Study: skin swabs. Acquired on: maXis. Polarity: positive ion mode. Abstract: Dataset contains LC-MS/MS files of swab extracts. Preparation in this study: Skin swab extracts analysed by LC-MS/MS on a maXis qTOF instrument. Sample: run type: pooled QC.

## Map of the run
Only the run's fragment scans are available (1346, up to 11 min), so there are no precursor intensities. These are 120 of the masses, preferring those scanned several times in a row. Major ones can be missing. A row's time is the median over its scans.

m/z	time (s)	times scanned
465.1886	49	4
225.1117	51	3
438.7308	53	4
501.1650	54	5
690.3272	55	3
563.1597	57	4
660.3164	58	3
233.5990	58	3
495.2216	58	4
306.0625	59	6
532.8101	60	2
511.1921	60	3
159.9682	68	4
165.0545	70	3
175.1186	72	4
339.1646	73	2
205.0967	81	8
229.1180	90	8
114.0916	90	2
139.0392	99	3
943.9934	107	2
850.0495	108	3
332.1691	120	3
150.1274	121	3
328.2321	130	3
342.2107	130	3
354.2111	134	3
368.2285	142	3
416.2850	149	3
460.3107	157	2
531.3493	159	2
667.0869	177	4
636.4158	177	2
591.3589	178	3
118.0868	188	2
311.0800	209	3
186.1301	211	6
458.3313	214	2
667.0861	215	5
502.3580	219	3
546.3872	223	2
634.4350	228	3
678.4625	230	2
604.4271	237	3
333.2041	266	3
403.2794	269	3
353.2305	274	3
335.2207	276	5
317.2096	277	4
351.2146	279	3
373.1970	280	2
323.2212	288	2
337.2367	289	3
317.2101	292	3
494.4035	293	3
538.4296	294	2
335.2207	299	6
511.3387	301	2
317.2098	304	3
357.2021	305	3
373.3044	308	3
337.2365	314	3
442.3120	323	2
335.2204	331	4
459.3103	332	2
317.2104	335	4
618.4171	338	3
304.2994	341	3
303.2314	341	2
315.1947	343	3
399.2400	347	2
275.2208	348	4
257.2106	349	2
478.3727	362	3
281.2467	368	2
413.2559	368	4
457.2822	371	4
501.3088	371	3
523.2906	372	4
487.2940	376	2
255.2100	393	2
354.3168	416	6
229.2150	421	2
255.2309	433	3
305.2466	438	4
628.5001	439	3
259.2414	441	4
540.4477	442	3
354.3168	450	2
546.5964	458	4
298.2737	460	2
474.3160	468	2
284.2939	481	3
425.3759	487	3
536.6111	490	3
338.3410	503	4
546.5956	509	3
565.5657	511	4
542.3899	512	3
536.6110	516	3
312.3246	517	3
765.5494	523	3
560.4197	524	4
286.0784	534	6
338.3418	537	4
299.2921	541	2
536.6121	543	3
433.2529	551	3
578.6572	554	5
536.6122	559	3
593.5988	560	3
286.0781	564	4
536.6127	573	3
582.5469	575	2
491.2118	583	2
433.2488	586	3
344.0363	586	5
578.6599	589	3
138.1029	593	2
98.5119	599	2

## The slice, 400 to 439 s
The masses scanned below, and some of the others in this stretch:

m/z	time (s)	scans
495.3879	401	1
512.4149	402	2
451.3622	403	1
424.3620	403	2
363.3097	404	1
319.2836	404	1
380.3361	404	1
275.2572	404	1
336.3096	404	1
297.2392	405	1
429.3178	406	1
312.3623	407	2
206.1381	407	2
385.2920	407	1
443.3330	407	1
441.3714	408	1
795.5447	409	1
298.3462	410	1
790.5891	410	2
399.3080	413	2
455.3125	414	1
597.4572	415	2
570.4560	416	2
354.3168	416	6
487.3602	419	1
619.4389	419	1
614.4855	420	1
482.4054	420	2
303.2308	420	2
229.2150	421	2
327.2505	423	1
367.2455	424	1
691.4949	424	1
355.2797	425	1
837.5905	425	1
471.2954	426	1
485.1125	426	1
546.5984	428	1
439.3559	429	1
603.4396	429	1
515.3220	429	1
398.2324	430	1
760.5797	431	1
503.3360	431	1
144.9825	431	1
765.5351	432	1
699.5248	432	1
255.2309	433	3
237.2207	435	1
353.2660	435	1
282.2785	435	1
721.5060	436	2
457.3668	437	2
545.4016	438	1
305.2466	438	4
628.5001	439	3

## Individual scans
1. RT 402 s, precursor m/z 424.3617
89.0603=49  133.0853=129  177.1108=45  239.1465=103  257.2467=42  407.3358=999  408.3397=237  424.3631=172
Precursor loses NH3 to 407.3358. [M+NH4]+ of C22H46O6; probably Laureth-5, CCCCCCCCCCCCOCCOCCOCCOCCOCCO or a near isomer. Confidence 0.81. Class: Organooxygen compounds.

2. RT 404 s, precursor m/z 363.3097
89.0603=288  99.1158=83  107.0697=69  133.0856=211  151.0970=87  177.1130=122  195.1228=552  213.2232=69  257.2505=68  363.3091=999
Level 3: C20H42O5 | [M+H]+ | 3,6,9,12-Tetraoxatetracosan-1-ol or isomer | C(CCCCCC)CCCCCOCCOCCOCCOCCO The spectrum does not place double bonds or branches.

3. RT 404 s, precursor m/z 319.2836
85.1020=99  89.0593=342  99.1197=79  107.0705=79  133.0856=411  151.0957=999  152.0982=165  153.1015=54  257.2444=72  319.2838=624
Tentatively Triethylene Glycol Monododecyl Ether, CCCCCCCCCCCCOCCOCCOCCO or a related isomer (C18H38O4, [M+H]+). Confidence 0.68.

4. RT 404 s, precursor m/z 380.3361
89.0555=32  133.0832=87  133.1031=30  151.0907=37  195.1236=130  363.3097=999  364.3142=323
Comes out with scan 2, and together they fit one molecule, C20H42O5, as [M+H]+ there and [M+NH4]+ here. Precursor loses NH3 to 363.3097. Tentatively 3,6,9,12-Tetraoxatetracosan-1-ol, CCCCCCCCCCCCOCCOCCOCCOCCO or a related isomer (C20H42O5, [M+NH4]+). Confidence 0.58. Class: Organooxygen compounds. This scan alone may not settle the call.

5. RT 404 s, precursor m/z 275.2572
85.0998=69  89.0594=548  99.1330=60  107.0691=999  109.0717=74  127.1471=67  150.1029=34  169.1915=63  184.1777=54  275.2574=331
[M+H]+ of C16H34O3; probably 2-(2-dodecoxyethoxy)ethanol, CCCCCCCCCCCCOCCOCCO or a near isomer. Confidence 0.78. Class: Organooxygen compounds.

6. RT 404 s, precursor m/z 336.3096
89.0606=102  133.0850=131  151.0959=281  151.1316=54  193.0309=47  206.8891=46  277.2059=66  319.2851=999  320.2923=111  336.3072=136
Elutes with scan 3, and together they fit one molecule, C18H38O4, as [M+H]+ there and [M+NH4]+ here. The ion is then C18H42NO4+.

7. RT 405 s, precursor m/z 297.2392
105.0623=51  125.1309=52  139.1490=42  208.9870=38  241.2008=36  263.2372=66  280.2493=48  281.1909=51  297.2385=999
Appears at about the same time as scan 5, and the two masses fit one molecule, C16H34O3, as [M+H]+ there and [M+Na]+ here. The ion is then C16H34NaO3+.

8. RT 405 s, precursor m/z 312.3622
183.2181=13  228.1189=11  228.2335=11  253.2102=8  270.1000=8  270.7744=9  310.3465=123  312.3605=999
Tentative composition C21H46N+.

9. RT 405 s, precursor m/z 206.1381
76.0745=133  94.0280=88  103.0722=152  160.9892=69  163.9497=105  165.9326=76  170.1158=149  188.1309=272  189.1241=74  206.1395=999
Precursor loses 2 H2O to 170.1158. Composition C9H20NO4+; not identified further.

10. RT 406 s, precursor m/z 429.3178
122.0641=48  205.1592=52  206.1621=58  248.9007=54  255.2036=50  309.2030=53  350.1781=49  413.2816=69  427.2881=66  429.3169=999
Elutes with scan 1, and together they fit one molecule, C22H46O6, as [M+NH4]+ there and [M+Na]+ here. The ion is then C22H46NaO6+.

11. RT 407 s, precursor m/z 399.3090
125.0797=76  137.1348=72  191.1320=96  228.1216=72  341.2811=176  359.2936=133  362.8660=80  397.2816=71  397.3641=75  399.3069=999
Tentative composition C21H44NaO5+. This ion alone may not settle the call.

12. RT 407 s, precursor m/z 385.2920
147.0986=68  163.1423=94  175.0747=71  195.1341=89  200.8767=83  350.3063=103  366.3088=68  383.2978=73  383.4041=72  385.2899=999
Comes out with scan 2, and the two masses fit one molecule, C20H42O5, as [M+H]+ there and [M+Na]+ here. That would make the ion C20H42NaO5+.

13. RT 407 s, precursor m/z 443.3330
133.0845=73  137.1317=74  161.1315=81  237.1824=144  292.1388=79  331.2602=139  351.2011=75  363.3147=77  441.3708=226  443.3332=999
Tentative composition C23H48NaO6+. This ion alone may not settle the call.

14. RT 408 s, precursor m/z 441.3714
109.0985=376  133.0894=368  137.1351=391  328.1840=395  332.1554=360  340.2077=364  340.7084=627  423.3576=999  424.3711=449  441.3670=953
Precursor loses H2O to 423.3576. Composition C30H49O2+; not identified further.

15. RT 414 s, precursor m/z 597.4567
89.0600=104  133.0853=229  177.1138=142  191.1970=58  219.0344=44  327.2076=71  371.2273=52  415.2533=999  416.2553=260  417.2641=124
C31H65O10+; most likely C31H64O10 as [M+H]+. No structure assigned. Confidence 0.91.
Chance of each structure for C31H64O10 [M+H]+: CCCCCCCCCCCC(C)OCCOCCOCCOCCOCCOCCOCCOCCOCCO (in silico) (7%); CCCCCCCCCCCCCOCCOCCOCCOCCOCCOCCOCCOCCOCCO (6%); CCCCCCCC(CCCCC)OCCOCCOCCOCCOCCOCCOCCOCCOCCO (4%); not listed (83%)

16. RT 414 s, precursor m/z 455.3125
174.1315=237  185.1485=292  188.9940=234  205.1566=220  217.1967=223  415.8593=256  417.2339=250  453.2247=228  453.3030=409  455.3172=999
Tentative composition C29H43O4+. This scan alone may not settle the call. Some main peaks are unassigned, so the spectrum may be mixed.

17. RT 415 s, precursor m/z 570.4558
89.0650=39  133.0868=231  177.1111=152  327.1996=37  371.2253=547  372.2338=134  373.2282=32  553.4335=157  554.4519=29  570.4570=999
Precursor loses NH3 to 553.4335. Tentative composition C29H64NO9+. Confidence 0.65.
Chance of each structure for C29H60O9 [M+NH4]+: CCCCCCCCCCCC(C)OCCOCCOCCOCCOCCOCCOCCOCCO (26%); CCCCCCCCCCC(CC)OCCOCCOCCOCCOCCOCCOCCOCCO (in silico) (3%); not listed (71%)

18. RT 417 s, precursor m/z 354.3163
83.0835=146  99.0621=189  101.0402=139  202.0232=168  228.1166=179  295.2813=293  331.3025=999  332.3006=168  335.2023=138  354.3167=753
Tentative composition C23H41NNa+. This ion alone may not settle the call. Some main peaks are unassigned, so the spectrum may be mixed.

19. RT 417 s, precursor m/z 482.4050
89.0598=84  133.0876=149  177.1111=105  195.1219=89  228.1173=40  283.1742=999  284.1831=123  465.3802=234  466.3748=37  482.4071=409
Precursor loses NH3 to 465.3802. C25H56NO7+; most likely C25H52O7 as [M+NH4]+. No structure assigned. Confidence 0.90.
Chance of each structure for C25H52O7 [M+NH4]+: CCCCCCCCCCCCCOCCOCCOCCOCCOCCOCCO (22%); CCCCCCCCCCCC(C)OCCOCCOCCOCCOCCOCCO (in silico) (10%); not listed (68%)

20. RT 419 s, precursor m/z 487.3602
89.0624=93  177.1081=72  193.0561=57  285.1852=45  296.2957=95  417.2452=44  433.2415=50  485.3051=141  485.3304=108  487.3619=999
Elutes with scan 19, and the two masses fit one molecule, C25H52O7, as [M+NH4]+ there and [M+Na]+ here. The ion is then C25H52NaO7+.

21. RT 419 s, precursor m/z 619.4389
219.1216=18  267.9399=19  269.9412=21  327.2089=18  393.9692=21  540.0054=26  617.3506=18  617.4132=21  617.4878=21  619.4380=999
Appears at about the same time as scan 15, and the two masses fit one molecule, C31H64O10, as [M+H]+ there and [M+Na]+ here. That would make the ion C31H64NaO10+.

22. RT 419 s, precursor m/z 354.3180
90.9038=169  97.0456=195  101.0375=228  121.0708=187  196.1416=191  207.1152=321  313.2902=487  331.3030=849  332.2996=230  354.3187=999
No formula scored well. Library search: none.

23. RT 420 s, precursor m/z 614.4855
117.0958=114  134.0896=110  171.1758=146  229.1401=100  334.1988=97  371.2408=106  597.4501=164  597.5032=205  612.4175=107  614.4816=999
Composition C31H68NO10+; not identified further. This scan alone may not settle the call.

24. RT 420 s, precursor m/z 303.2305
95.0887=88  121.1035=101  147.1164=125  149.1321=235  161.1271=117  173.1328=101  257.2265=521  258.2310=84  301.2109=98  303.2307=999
Composition C20H31O2+; not identified further. Confidence 1.00.

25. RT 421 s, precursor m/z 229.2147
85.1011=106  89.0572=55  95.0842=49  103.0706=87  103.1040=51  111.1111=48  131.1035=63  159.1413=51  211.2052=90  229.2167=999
Precursor loses H2O to 211.2052. C14H29O2+; most likely C14H28O2 as [M+H]+. No structure assigned.

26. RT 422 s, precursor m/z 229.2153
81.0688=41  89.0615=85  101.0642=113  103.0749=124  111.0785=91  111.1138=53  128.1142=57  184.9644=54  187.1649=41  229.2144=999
Tentative composition C14H29O2+.

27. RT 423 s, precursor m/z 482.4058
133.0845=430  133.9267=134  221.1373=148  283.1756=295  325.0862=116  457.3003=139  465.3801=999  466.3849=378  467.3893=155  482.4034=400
Precursor loses NH3 to 465.3801. C25H56NO7+; most likely C25H52O7 as [M+NH4]+. No structure assigned. Confidence 0.87. Class: Organooxygen compounds. This scan alone may not settle the call.
Chance of each structure for C25H52O7 [M+NH4]+: CCCCCCCCCCCCCOCCOCCOCCOCCOCCOCCO (18%); CCCCCCCCCCCC(C)OCCOCCOCCOCCOCCOCCO (in silico) (8%); not listed (74%)

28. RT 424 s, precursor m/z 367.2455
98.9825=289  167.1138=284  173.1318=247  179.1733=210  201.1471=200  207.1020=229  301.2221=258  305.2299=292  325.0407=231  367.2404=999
Composition C19H36NaO5+; not identified further. This ion alone may not settle the call. Some main peaks are unassigned, so the spectrum may be mixed.

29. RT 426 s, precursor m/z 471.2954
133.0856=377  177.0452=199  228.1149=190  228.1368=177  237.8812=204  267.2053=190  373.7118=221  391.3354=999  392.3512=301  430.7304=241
Composition C22H47O8S+; not identified further. This scan alone may not settle the call. Some main peaks are unassigned, so the spectrum may be mixed.

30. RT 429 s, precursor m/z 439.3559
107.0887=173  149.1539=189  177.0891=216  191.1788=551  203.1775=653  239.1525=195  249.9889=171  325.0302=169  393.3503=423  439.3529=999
Precursor loses CH2O2 to 393.3503. Composition C30H47O2+; not identified further.

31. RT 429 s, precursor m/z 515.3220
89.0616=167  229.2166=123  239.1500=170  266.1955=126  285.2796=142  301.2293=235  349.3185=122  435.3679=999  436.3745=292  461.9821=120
Precursor loses SO3 to 435.3679. Tentatively CCCCCCCCCCCCCCOCCOCCOCCOCCOCCOS(=O)(=O)O or a related isomer (C24H50O9S, [M+H]+). This scan alone may not settle the call. Confidence 0.55.

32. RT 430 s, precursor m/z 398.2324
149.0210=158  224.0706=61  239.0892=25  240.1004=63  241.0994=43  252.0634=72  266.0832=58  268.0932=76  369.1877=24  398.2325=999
Composition C24H32NO4+; not identified further.

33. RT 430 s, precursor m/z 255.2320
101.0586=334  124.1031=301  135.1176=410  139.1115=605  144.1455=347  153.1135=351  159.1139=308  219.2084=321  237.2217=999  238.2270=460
Precursor loses H2O to 237.2217. Candidate ion formulas, none certain: C16H31O2+ 0.76. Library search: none.

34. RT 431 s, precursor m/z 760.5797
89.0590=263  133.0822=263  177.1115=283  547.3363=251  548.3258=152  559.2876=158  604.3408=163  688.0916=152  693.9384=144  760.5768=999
Tentative composition C38H82NO13+. This scan alone may not settle the call.

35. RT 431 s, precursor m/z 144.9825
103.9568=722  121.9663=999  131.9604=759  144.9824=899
Probably not a sample metabolite as such: iron adduct ion, FeC3H7NO2+. Confidence 0.95.

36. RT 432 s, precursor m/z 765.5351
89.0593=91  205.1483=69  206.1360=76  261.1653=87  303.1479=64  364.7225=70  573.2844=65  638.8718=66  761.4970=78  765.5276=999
Tentative composition C38H78NaO13+. This ion alone may not settle the call.

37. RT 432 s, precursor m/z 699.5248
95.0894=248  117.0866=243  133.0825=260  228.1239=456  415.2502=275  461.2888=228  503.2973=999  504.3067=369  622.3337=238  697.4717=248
Tentative composition C36H75O12+. This ion alone may not settle the call. Some main peaks are unassigned, so the spectrum may be mixed.

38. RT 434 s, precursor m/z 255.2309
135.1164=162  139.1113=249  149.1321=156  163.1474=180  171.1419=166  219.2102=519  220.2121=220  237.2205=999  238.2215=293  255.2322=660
Composition C16H31O2+; not identified further. Confidence 1.00.

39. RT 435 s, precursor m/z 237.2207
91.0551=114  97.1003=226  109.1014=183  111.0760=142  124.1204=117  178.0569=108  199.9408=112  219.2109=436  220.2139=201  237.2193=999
Precursor loses H2O to 219.2109. Tentative composition C16H29O+. Confidence 0.75.
Chance of each structure for C16H28O [M+H]+: C=C(C)C1CC2(CCCC(C)C2)OC1C(C)C (20%); not listed (80%)

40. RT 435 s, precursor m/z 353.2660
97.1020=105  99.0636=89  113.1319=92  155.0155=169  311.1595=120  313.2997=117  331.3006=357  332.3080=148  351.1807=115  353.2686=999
Tentative composition C19H38NaO4+. This ion alone may not settle the call.

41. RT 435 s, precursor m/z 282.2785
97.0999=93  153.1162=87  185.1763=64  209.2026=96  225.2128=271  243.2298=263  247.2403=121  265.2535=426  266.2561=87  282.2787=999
Precursor loses NH3 to 265.2535, H2O + NH3 to 247.2403. Tentative composition C18H36NO+.

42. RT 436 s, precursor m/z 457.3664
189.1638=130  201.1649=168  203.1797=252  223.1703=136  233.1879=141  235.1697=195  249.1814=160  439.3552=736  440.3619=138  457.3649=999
Precursor loses H2O to 439.3552. C30H49O3+; most likely C30H48O3 as [M+H]+. No structure assigned. Confidence 0.84.
Chance of each structure for C30H48O3 [M+H]+: C=C(C)C1CCC2(C)C(CCC3C4C5OCC4(CCC5(C)C)CCC32C)C1(C)CCC(=O)O (6%); C=C(C)C1CCC(C)(C2CCC3(C)C2CCC2C(C)(CCC(=O)O)C(C(=C)C)CCC23C)O1 (6%); not listed (88%)

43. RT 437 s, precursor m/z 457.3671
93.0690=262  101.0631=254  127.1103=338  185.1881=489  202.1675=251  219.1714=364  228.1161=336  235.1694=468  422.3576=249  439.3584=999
Precursor loses H2O to 439.3584. Composition C30H49O3+; not identified further.

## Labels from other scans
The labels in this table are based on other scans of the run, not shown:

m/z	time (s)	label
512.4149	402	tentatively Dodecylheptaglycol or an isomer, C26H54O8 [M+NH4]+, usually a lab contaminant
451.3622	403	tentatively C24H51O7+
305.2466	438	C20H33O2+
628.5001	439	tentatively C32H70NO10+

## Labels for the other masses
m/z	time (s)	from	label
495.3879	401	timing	probably [M+H]+ of the molecule that gives 512.4149 (tentatively Dodecylheptaglycol or an isomer), usually a lab contaminant
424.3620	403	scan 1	likely Laureth-5 or an isomer, C22H46O6 [M+NH4]+, usually a lab contaminant
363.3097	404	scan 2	tentatively 3,6,9,12-Tetraoxatetracosan-1-ol or an isomer, C20H42O5 [M+H]+, usually a lab contaminant
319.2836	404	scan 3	tentatively Triethylene Glycol Monododecyl Ether or an isomer, C18H38O4 [M+H]+, usually a lab contaminant
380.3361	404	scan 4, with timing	probably [M+NH4]+ of the molecule that gives 363.3097 (tentatively 3,6,9,12-Tetraoxatetracosan-1-ol or an isomer), usually a lab contaminant
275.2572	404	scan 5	likely 2-(2-dodecoxyethoxy)ethanol or an isomer, C16H34O3 [M+H]+, usually a lab contaminant
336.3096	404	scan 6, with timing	probably [M+NH4]+ of the molecule that gives 319.2836 (tentatively Triethylene Glycol Monododecyl Ether or an isomer), usually a lab contaminant
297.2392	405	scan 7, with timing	probably [M+Na]+ of the molecule that gives 275.2572 (likely 2-(2-dodecoxyethoxy)ethanol or an isomer), usually a lab contaminant
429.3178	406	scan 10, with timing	probably [M+Na]+ of the molecule that gives 424.3620 (likely Laureth-5 or an isomer), usually a lab contaminant
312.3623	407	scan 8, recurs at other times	tentatively C21H46N+ (perhaps background, or a peak's tail)
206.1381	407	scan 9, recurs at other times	probably C9H20NO4+ (perhaps background, or a peak's tail)
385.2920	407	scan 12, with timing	probably [M+Na]+ of the molecule that gives 363.3097 (tentatively 3,6,9,12-Tetraoxatetracosan-1-ol or an isomer), usually a lab contaminant
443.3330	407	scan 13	tentatively C23H48NaO6+
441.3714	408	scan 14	probably C30H49O2+
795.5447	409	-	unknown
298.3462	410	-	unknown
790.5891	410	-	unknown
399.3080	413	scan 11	tentatively C21H44NaO5+
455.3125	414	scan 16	tentatively C29H43O4+ (the spectrum may be mixed)
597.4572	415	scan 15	probably C31H64O10 [M+H]+
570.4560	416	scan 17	tentatively C29H64NO9+
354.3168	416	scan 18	tentatively C23H41NNa+ (the spectrum may be mixed)
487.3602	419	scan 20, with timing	probably [M+Na]+ of the molecule that gives 482.4054 (C25H52O7)
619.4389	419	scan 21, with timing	probably [M+Na]+ of the molecule that gives 597.4572 (C31H64O10)
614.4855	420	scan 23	probably C31H68NO10+
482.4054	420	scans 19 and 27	probably C25H52O7 [M+NH4]+
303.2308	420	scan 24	C20H31O2+
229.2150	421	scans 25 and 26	probably C14H28O2 [M+H]+
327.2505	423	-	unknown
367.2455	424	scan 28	probably C19H36NaO5+ (the spectrum may be mixed)
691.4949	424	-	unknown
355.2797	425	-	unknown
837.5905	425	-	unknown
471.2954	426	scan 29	probably C22H47O8S+ (the spectrum may be mixed)
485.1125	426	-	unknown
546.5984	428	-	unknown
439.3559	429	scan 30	probably C30H47O2+
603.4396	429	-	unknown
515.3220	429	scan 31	tentatively CCCCCCCCCCCCCCOCCOCCOCCOCCOCCOS(=O)(=O)O or an isomer, C24H50O9S [M+H]+, usually a lab contaminant
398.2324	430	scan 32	probably C24H32NO4+
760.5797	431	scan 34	tentatively C38H82NO13+
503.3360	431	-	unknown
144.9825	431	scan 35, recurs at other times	probably an iron adduct ion (perhaps background, or a peak's tail)
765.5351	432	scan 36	tentatively C38H78NaO13+
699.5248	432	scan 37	tentatively C36H75O12+ (the spectrum may be mixed)
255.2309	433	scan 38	C16H31O2+
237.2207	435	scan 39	tentatively C16H29O+
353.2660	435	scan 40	tentatively C19H38NaO4+
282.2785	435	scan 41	tentatively C18H36NO+
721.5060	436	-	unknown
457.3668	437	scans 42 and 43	probably C30H48O3 [M+H]+
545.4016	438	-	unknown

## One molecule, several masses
- At 402 s, 2 masses probably come from one molecule, tentatively Dodecylheptaglycol or an isomer (C26H54O8), usually a lab contaminant: 512.4149 [M+NH4]+ and 495.3879 [M+H]+.
- At 403 s, 2 masses probably come from one molecule, likely Laureth-5 or an isomer (C22H46O6), usually a lab contaminant: 424.3620 [M+NH4]+ and 429.3178 [M+Na]+.
- At 404 s, 3 masses probably come from one molecule, tentatively 3,6,9,12-Tetraoxatetracosan-1-ol or an isomer (C20H42O5), usually a lab contaminant: 363.3097 [M+H]+, 385.2920 [M+Na]+ and 380.3361 [M+NH4]+.
- At 404 s, 2 masses probably come from one molecule, tentatively Triethylene Glycol Monododecyl Ether or an isomer (C18H38O4), usually a lab contaminant: 319.2836 [M+H]+ and 336.3096 [M+NH4]+.
- At 404 s, 2 masses probably come from one molecule, likely 2-(2-dodecoxyethoxy)ethanol or an isomer (C16H34O3), usually a lab contaminant: 275.2572 [M+H]+ and 297.2392 [M+Na]+.
- At 415 s, 2 masses probably come from one molecule, C31H64O10: 597.4572 [M+H]+ and 619.4389 [M+Na]+.
- At 420 s, 2 masses probably come from one molecule, C25H52O7: 482.4054 [M+NH4]+ and 487.3602 [M+Na]+.